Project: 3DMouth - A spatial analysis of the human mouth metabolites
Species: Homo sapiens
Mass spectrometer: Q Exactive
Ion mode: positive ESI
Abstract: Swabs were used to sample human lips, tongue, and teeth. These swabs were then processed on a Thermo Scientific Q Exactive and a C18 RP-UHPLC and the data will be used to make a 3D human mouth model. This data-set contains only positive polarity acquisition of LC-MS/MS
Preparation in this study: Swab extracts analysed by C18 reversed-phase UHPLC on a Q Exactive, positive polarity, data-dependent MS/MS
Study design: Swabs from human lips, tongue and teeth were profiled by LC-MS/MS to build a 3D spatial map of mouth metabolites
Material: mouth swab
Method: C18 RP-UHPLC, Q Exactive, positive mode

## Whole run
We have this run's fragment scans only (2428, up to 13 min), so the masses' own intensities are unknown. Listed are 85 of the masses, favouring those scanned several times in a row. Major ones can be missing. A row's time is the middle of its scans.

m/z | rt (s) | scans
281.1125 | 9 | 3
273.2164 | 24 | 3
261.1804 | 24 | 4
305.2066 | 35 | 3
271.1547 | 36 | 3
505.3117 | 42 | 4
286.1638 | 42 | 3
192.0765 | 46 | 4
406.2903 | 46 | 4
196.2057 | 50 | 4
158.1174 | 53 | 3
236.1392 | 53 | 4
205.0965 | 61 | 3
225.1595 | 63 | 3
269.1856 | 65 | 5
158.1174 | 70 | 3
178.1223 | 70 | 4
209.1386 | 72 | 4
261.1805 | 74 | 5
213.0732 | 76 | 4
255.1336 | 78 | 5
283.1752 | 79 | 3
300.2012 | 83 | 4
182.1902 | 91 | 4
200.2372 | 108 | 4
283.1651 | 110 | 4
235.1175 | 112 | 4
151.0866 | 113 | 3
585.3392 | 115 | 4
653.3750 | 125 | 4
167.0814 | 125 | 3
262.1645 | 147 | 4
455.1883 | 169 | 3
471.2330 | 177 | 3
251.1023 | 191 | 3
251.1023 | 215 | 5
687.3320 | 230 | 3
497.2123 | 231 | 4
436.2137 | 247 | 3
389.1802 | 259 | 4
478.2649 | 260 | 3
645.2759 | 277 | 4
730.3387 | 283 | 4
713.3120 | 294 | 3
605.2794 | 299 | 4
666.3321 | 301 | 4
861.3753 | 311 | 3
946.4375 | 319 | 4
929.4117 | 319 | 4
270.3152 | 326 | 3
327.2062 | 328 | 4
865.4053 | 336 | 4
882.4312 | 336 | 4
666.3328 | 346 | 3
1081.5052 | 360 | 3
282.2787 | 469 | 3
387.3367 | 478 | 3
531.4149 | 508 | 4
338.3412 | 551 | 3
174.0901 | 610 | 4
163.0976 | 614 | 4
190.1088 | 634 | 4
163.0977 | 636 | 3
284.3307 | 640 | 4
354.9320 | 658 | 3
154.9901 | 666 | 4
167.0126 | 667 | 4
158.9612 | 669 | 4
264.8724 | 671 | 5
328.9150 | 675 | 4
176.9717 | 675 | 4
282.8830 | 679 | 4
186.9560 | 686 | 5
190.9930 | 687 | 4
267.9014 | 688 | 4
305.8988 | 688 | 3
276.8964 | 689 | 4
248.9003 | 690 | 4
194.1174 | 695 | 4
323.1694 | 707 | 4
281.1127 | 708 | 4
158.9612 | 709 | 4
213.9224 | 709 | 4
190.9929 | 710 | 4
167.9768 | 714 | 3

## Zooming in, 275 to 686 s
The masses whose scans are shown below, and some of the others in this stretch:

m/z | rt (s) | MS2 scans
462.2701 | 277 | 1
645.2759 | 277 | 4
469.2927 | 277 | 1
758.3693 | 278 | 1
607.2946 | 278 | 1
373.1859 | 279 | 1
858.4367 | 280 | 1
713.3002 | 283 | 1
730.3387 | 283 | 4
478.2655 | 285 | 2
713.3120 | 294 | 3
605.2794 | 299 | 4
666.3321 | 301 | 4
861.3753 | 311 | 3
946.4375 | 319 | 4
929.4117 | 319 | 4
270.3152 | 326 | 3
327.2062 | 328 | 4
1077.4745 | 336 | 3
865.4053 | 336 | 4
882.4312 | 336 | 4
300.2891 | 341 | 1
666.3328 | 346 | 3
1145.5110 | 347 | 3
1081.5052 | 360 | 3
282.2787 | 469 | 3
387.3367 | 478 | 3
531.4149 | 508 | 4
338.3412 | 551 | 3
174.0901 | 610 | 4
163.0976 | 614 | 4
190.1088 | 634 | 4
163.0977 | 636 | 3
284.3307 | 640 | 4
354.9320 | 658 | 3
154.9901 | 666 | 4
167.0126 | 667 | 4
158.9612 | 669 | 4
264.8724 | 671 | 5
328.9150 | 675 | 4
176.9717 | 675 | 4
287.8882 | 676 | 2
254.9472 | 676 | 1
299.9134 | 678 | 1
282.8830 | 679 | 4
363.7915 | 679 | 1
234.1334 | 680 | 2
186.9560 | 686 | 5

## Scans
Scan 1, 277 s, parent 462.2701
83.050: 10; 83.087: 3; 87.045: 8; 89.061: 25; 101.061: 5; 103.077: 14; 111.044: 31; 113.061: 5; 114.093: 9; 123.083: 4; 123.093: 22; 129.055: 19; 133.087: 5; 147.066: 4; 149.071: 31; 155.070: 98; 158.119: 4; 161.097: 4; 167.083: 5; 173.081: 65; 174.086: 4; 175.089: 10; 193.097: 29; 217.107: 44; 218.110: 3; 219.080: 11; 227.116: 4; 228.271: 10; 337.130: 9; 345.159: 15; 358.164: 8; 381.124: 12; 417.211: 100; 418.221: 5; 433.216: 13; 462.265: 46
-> Fragments with one fitting formula: 123.093 C7H11N2+, 114.093 C6H12NO+, 103.077 C5H11O2+, 89.061 C4H9O2+, 87.045 C4H7O2+, 83.050 C5H7O+. Formula: undetermined. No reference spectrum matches.

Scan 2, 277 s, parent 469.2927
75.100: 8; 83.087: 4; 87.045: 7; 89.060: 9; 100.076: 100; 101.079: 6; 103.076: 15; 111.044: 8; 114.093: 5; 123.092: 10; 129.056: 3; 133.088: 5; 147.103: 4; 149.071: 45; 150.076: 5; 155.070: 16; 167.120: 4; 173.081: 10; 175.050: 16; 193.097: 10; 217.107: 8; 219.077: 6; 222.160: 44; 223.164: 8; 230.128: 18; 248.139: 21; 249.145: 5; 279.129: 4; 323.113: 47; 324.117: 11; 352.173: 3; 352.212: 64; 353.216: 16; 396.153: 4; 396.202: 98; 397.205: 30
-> Likely formula C25H36N6O3 ([M+H]+, ion C25H37N6O3+). Confidence 0.81.
Peaks:
  87.045: C4H7O2+
  100.076: C5H10NO+
  103.076: C5H11O2+
  111.044: C6H7O2+
  114.093: C6H12NO+
  123.092: C7H11N2+
  149.071: C8H9N2O+
  175.050: C9H7N2O2+
  193.097: C10H13N2O2+
  217.107: C6H13N6O3+
  219.077: C11H11N2O3+
  222.160: C12H20N3O+
  248.139: C13H18N3O2+
  352.212: C20H26N5O+ (loss of C5H11NO2)
  396.202: C21H26N5O3+ (loss of C4H11N)

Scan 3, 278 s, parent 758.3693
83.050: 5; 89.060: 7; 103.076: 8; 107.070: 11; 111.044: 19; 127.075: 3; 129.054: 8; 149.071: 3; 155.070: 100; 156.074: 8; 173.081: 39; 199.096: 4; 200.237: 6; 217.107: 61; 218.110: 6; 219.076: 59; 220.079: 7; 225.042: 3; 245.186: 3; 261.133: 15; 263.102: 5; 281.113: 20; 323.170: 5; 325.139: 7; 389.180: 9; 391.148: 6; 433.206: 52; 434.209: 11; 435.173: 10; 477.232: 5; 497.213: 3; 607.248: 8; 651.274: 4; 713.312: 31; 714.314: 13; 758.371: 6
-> Precursor loses C2H7N to 713.312. Fragments with one fitting formula: 107.070 C4H11O3+, 89.060 C4H9O2+. Formula: undetermined. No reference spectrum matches.

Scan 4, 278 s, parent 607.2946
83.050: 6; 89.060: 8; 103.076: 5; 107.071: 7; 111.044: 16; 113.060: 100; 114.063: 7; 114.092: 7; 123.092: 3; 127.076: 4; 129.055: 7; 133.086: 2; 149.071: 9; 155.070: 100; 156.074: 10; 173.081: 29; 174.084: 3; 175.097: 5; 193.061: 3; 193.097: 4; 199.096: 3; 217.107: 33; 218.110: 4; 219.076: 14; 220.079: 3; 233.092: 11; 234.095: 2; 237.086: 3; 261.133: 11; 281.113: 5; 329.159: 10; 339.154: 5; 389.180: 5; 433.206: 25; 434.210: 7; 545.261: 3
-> Fragments with one fitting formula: 107.071 C4H11O3+, 89.060 C4H9O2+. Formula: undetermined. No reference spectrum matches.

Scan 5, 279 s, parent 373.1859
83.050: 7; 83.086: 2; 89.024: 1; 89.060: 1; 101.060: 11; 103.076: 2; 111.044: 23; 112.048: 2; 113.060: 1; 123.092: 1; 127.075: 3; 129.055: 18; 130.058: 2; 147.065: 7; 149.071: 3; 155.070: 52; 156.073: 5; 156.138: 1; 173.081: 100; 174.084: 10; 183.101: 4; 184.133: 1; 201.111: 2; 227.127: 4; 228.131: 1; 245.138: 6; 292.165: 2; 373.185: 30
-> Likely formula C18H28O8 ([M+H]+, ion C18H29O8+). Confidence 0.86.
Candidates for C18H28O8 [M+H]+, with the chance of each:
  O=C1CCCCC(=O)OCCOC(=O)CCCCC(=O)OCCCCO1 (in silico) (0.12)
  O=C1CCCCC(=O)OCCCCOC(=O)CCC(=O)OCCCCO1 (in silico) (0.03)
  other (0.85)
Peaks:
  83.050: C5H7O+
  101.060: C5H9O2+
  111.044: C6H7O2+
  129.055: C6H9O3+
  147.065: C6H11O4+
  173.081: C8H13O4+
  227.127: C12H19O4+ (loss of C6H10O4)
  245.138: C12H21O5+ (loss of C6H8O3)
  373.185: C18H29O8+ (precursor)

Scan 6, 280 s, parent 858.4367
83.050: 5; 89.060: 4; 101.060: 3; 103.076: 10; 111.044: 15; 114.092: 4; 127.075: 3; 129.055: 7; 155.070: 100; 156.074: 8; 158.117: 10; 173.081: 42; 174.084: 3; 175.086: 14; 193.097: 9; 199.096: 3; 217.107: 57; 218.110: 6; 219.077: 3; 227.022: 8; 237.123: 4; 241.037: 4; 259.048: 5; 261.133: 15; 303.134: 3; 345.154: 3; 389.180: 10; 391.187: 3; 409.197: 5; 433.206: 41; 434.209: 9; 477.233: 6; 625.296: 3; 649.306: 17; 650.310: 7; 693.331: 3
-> Ion formula probably C38H68NO20+. Confidence 0.67.
Peaks:
  83.050: C5H7O+
  103.076: C5H11O2+
  111.044: C6H7O2+
  129.055: C6H9O3+
  158.117: C8H16NO2+
  173.081: C8H13O4+
  217.107: C10H17O5+
  261.133: C12H21O6+
  389.180: C18H29O9+
  409.197: C32H25+
  433.206: C20H33O10+
  477.233: C22H37O11+
  649.306: C30H49O15+

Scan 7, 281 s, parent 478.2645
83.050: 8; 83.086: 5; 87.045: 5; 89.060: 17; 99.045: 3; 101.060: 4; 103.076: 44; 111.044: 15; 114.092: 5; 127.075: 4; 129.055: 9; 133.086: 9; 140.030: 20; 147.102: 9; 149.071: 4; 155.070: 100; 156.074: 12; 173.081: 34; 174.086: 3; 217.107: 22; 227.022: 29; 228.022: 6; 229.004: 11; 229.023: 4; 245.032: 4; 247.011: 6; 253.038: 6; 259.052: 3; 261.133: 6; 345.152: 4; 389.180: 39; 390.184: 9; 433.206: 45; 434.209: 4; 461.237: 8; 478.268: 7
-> Likely formula C22H36O10 ([M+NH4]+, ion C22H40NO10+). A better scan would help confirm this. Confidence 0.84.
Peaks:
  83.050: C5H7O+
  83.086: C6H11+
  87.045: C4H7O2+
  89.060: C4H9O2+
  101.060: C5H9O2+
  103.076: C5H11O2+
  111.044: C6H7O2+
  129.055: C6H9O3+
  133.086: C6H13O3+
  147.102: C7H15O3+
  173.081: C8H13O4+
  217.107: C10H17O5+
  261.133: C12H21O6+
  389.180: C18H29O9+ (loss of C4H11NO)
  433.206: C20H33O10+ (loss of C2H7N)
  461.237: C22H37O10+ (loss of NH3)
  478.268: C22H40NO10+ (precursor)

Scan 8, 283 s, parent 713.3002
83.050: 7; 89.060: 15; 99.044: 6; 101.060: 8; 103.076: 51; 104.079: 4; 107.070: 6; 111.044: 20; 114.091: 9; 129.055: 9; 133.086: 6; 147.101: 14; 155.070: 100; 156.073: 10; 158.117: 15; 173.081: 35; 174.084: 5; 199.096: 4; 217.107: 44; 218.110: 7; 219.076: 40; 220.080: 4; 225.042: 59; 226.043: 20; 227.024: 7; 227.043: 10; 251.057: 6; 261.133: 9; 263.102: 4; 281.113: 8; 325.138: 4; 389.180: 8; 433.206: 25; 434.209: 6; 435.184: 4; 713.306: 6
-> Fragments with one fitting formula: 107.070 C4H11O3+, 89.060 C4H9O2+. Formula: undetermined. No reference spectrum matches.

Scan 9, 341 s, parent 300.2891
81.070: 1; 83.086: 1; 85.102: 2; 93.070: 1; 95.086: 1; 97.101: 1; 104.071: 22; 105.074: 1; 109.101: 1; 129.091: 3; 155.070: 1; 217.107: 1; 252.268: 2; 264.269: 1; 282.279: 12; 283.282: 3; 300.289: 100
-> Likely formula C18H37NO2 ([M+H]+, ion C18H38NO2+). Confidence 0.73.
Peaks:
  81.070: C6H9+
  85.102: C6H13+
  95.086: C7H11+
  104.071: C4H10NO2+ (loss of C14H28)
  129.091: C7H13O2+ (loss of C11H25N)
  252.268: C17H34N+ (loss of CH4O2)
  264.269: C18H34N+ (loss of 2 H2O)
  282.279: C18H36NO+ (loss of H2O)
  300.289: C18H38NO2+ (precursor)

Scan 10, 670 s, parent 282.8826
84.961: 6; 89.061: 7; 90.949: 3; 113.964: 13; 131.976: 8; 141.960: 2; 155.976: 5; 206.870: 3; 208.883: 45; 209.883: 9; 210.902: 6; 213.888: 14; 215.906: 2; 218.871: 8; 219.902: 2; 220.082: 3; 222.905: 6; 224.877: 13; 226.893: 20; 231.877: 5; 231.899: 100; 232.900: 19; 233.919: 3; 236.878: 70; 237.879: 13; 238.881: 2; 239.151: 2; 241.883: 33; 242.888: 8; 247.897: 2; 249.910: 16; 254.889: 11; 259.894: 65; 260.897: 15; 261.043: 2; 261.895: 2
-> Likely inorganic or metal-containing ion. Confidence 0.80.

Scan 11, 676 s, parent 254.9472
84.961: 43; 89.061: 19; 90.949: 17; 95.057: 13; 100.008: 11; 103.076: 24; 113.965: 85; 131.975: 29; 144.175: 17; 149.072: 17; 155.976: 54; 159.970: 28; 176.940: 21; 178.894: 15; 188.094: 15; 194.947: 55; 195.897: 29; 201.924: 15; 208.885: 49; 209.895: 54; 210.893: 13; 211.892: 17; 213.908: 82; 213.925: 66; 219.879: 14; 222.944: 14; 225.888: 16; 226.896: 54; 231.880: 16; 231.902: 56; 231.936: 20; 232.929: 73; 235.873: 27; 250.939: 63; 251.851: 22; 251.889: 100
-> Likely inorganic or metal-containing ion. Confidence 0.80.

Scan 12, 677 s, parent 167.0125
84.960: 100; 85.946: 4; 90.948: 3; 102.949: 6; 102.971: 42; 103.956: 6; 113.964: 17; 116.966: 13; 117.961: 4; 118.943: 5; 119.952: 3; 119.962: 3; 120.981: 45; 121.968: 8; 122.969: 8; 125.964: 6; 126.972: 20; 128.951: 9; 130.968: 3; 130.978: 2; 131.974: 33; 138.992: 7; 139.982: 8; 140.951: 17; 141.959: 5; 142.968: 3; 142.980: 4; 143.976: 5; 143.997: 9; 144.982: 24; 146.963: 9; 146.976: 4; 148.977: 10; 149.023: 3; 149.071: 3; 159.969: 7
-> Likely inorganic or metal-containing ion. Confidence 0.80.

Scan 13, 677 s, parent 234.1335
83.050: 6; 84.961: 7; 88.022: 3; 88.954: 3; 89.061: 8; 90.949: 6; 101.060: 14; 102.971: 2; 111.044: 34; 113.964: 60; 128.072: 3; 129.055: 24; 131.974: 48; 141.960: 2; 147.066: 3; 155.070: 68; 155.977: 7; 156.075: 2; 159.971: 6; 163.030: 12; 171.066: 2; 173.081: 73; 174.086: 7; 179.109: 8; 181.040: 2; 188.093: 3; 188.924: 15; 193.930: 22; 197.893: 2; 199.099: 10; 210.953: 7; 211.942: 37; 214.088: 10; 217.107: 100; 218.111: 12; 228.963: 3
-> [M+NH4]+ of C10H16O5; a weak lead is Lactone G (AA-DEG), O=C1CCCCC(=O)OCCOCCO1 or something close to it. Confidence 0.66.
Candidates for C10H16O5 [M+NH4]+, with the chance of each:
  Lactone G (AA-DEG), O=C1CCCCC(=O)OCCOCCO1 (0.43)
  1,2,7-trioxacyclotridecane-8,13-dione, O=C1CCCCC(=O)OOCCCCO1 (0.03)
  other (0.54)
Peaks:
  83.050: C5H7O+ (loss of C5H13NO4)
  89.061: C4H9O2+ (loss of C6H11NO3)
  101.060: C5H9O2+ (loss of C5H11NO3)
  111.044: C6H7O2+
  129.055: C6H9O3+ (loss of C4H11NO2)
  173.081: C8H13O4+ (loss of C2H7NO)
  217.107: C10H17O5+ (loss of NH3)

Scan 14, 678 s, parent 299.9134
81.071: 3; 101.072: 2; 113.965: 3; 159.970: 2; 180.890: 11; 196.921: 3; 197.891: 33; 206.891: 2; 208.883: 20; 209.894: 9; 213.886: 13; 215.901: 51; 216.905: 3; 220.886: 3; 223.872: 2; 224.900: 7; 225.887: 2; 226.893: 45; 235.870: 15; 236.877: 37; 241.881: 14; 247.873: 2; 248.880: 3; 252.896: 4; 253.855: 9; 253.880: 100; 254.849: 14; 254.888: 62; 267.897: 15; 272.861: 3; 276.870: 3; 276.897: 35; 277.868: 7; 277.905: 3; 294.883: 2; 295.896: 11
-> Likely inorganic or metal-containing ion. Confidence 0.80.

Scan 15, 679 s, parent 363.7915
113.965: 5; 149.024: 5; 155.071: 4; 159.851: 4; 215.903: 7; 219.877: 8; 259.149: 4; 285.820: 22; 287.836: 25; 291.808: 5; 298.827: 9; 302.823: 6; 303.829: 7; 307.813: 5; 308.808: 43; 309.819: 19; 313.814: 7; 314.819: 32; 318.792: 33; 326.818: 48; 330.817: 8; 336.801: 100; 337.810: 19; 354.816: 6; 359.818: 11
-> Likely inorganic or metal-containing ion. Confidence 0.80.

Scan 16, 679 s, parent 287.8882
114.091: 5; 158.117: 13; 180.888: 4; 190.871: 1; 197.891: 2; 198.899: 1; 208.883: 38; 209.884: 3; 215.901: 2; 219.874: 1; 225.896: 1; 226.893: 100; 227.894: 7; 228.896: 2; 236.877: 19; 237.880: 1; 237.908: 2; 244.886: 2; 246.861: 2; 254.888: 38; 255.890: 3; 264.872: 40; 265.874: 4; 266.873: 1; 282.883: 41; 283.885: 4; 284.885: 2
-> Likely inorganic or metal-containing ion. Confidence 0.80.

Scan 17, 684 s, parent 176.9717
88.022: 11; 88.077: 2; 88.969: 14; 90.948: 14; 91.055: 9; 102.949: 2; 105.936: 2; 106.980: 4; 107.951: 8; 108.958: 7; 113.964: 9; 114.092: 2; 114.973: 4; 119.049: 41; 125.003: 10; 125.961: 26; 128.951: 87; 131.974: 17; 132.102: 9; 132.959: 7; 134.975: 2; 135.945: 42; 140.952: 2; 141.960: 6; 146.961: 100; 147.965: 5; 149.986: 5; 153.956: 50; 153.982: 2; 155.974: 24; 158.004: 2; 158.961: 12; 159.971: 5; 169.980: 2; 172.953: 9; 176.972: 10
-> Likely inorganic or metal-containing ion. Confidence 0.80.

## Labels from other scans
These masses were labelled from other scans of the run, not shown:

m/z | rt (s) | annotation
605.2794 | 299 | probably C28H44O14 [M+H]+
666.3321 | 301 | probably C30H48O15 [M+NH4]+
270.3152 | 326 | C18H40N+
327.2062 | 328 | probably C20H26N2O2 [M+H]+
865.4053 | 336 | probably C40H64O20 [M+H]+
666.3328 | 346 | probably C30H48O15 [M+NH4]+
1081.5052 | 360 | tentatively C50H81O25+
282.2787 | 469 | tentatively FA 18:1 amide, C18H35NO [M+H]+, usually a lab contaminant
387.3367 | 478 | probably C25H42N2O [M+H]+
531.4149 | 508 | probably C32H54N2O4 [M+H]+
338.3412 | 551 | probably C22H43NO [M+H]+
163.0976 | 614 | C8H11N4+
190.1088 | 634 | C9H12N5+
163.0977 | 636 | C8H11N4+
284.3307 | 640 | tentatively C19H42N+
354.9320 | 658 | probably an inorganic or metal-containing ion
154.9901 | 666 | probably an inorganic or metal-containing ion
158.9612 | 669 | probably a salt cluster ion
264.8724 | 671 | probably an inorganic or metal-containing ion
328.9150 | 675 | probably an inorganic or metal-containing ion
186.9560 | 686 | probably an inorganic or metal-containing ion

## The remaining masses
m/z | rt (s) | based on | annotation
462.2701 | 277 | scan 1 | not assigned
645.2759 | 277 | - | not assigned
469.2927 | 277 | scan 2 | probably C25H36N6O3 [M+H]+
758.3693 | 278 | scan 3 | not assigned
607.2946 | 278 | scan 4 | not assigned
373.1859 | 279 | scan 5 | probably C18H28O8 [M+H]+
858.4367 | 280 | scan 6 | tentatively C38H68NO20+
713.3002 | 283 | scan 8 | not assigned
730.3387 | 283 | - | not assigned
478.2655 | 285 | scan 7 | probably C22H36O10 [M+NH4]+
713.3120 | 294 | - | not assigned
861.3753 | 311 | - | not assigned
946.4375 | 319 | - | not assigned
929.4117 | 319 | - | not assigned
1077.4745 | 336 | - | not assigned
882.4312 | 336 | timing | probably [M+NH4]+ of the molecule that gives 865.4053 (C40H64O20)
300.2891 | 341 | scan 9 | probably C18H37NO2 [M+H]+
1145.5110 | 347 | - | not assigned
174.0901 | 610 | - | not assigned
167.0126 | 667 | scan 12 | probably an inorganic or metal-containing ion
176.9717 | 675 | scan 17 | probably an inorganic or metal-containing ion
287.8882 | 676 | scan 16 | probably an inorganic or metal-containing ion
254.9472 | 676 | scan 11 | probably an inorganic or metal-containing ion
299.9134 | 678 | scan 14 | probably an inorganic or metal-containing ion
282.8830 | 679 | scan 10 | probably an inorganic or metal-containing ion
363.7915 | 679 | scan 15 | probably an inorganic or metal-containing ion
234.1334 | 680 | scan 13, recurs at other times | tentatively Lactone G (AA-DEG) or an isomer, C10H16O5 [M+NH4]+, usually a lab contaminant (perhaps background, or a peak's tail)

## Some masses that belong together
- At 336 s, 2 masses probably come from one molecule, C40H64O20: 865.4053 [M+H]+ and 882.4312 [M+NH4]+.